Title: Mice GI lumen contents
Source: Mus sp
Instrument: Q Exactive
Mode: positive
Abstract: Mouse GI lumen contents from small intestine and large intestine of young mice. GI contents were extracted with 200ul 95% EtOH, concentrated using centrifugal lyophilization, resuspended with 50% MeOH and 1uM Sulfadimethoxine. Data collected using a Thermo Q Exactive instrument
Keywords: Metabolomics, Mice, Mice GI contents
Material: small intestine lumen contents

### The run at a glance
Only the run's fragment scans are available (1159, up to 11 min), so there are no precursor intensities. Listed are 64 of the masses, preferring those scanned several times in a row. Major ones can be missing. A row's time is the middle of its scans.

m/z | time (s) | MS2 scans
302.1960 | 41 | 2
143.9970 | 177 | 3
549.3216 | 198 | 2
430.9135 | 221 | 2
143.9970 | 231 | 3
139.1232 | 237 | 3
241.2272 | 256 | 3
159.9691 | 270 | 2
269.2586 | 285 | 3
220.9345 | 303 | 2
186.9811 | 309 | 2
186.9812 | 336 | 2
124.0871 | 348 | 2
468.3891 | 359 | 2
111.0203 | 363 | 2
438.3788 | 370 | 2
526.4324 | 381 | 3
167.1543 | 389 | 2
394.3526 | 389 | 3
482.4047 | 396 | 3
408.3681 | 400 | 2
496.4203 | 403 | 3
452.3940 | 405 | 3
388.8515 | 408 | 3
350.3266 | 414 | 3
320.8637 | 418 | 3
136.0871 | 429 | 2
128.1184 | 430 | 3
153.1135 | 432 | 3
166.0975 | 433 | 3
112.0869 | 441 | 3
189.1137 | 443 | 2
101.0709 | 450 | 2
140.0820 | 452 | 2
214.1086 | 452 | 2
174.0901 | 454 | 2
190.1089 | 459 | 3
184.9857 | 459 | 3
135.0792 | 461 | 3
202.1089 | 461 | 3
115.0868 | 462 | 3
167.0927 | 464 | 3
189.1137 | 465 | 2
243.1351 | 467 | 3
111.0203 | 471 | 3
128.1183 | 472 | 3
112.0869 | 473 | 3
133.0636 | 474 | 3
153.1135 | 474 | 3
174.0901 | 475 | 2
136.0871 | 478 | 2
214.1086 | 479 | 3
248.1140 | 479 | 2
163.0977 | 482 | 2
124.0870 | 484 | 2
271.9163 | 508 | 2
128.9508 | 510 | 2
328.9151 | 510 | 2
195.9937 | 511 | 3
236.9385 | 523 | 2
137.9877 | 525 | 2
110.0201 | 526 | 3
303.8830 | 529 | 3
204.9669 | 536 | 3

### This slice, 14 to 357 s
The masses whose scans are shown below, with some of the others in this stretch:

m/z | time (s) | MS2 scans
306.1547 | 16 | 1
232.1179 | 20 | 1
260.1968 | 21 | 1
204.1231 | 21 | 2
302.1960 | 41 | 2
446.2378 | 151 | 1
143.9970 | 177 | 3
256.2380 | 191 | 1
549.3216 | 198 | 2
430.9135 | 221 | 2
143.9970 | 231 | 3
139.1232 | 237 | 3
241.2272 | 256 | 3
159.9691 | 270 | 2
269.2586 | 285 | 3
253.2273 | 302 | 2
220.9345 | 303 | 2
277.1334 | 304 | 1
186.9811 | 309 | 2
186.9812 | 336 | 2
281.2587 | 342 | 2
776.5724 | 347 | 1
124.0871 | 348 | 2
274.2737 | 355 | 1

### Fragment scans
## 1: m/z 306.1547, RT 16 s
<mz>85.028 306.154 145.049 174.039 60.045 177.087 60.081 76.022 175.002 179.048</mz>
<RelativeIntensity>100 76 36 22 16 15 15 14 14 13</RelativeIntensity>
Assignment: Tentatively the lipid CAR 6:1;O3 (C13H23NO7, [M+H]+). Confidence 0.56.
Peak assignments: 60.045 C2H6NO+; 60.081 C3H10N+; 85.028 C4H5O2+; 145.049 C6H9O4+ (loss of C7H15NO3); 174.039 C6H8NO5+ (loss of C7H16O2); 306.154 C13H24NO7+ precursor

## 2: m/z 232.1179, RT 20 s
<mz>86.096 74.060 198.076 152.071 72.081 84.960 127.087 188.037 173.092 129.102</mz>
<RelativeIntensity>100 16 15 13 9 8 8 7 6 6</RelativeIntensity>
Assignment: C10H18NO5+; most likely C10H17NO5 as [M+H]+. No structure assigned. Confidence 0.84. Class: Carboxylic acids and derivatives.
Peak assignments: 72.081 C4H10N+ (loss of C6H8O5); 74.060 C3H8NO+ (loss of C7H10O4); 86.096 C5H12N+ (loss of C5H6O5); 152.071 C8H10NO2+; 198.076 C9H12NO4+

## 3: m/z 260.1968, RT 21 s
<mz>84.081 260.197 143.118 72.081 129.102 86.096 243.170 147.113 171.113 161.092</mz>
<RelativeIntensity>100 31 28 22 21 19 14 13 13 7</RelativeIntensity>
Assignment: C12H26N3O3+; most likely C12H25N3O3 as [M+H]+. No structure assigned. Confidence 0.80. Class: Carboxylic acids and derivatives. A better scan would help confirm this.
Peak assignments: 72.081 C4H10N+ (loss of C8H16N2O3); 84.081 C5H10N+ (loss of C7H16N2O3); 86.096 C5H12N+ (loss of C7H14N2O3); 129.102 C6H13N2O+ (loss of C6H13NO2); 143.118 C7H15N2O+ (loss of C5H11NO2); 147.113 C6H15N2O2+ (loss of C6H11NO); 161.092 C6H13N2O3+ (loss of C6H13N); 171.113 C8H15N2O2+ (loss of C4H11NO); 243.170 C12H23N2O3+ (loss of NH3); 260.197 C12H26N3O3+ precursor

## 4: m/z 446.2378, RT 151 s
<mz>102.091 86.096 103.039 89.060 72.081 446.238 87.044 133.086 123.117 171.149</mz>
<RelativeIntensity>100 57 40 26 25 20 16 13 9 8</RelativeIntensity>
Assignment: Low-mass fragments fit 171.149 C9H19N2O+, 133.086 C6H13O3+, 123.117 C9H15+, 103.039 C4H7O3+, 102.091 C5H12NO+, 89.060 C4H9O2+, 87.044 C4H7O2+, 86.096 C5H12N+, 72.081 C4H10N+. Possible markers: 89.060 (polyethylene glycol unit). Formula: undetermined. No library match.

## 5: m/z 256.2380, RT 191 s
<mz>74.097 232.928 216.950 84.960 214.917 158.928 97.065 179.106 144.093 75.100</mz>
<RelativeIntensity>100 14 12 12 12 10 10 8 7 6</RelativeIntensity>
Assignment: Low-mass fragments fit 97.065 C6H9O+, 74.097 C4H12N+. Formula: undetermined. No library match.

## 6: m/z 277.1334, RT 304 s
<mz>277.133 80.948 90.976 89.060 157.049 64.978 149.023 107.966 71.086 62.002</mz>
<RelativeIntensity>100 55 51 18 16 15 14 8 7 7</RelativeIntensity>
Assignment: Low-mass fragments fit 71.086 C5H11+. Formula: undetermined. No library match.

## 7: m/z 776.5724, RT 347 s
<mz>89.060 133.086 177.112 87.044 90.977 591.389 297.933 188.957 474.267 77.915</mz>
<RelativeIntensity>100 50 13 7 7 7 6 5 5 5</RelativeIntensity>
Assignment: Best ion formula, uncertain: C38H82NO14+. Confidence 0.50.
Ranked candidates for C38H78O14 [M+NH4]+: CCCCCCCCCCCCOCCOCCOCCOCCOCCOCCOCCOCCOCCOCCOCCOCCOCCO, p=42%; none of these, p=58%
Peak assignments: 87.044 C4H7O2+; 89.060 C4H9O2+; 133.086 C6H13O3+; 177.112 C8H17O4+

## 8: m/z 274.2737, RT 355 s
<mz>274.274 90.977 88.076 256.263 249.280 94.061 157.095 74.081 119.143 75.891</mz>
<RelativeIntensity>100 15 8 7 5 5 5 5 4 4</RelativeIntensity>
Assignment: The ion is C16H36NO2+.

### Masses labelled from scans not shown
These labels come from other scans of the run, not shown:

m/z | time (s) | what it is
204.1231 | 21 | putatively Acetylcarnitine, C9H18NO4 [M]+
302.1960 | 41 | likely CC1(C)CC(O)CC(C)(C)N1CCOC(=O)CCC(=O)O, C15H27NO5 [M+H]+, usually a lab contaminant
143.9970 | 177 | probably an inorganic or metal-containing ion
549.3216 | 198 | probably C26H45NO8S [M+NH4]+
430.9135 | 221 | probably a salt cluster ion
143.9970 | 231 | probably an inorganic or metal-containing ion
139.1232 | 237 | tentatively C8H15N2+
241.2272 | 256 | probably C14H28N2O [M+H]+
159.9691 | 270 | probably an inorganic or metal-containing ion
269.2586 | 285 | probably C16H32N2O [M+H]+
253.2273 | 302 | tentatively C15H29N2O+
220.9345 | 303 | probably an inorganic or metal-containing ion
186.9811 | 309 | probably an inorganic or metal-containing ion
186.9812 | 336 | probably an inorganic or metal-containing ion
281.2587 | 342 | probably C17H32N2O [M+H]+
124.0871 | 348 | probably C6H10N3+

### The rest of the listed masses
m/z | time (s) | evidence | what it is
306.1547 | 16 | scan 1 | tentatively CAR 6:1;O3, C13H23NO7 [M+H]+
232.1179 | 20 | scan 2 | probably C10H17NO5 [M+H]+
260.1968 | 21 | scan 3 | probably C12H25N3O3 [M+H]+
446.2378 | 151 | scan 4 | not assigned
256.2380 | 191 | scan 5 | not assigned
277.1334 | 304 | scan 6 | not assigned
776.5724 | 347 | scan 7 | tentatively C38H82NO14+, in a PEG-type series, so probably a contaminant
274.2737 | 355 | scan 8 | probably C16H36NO2+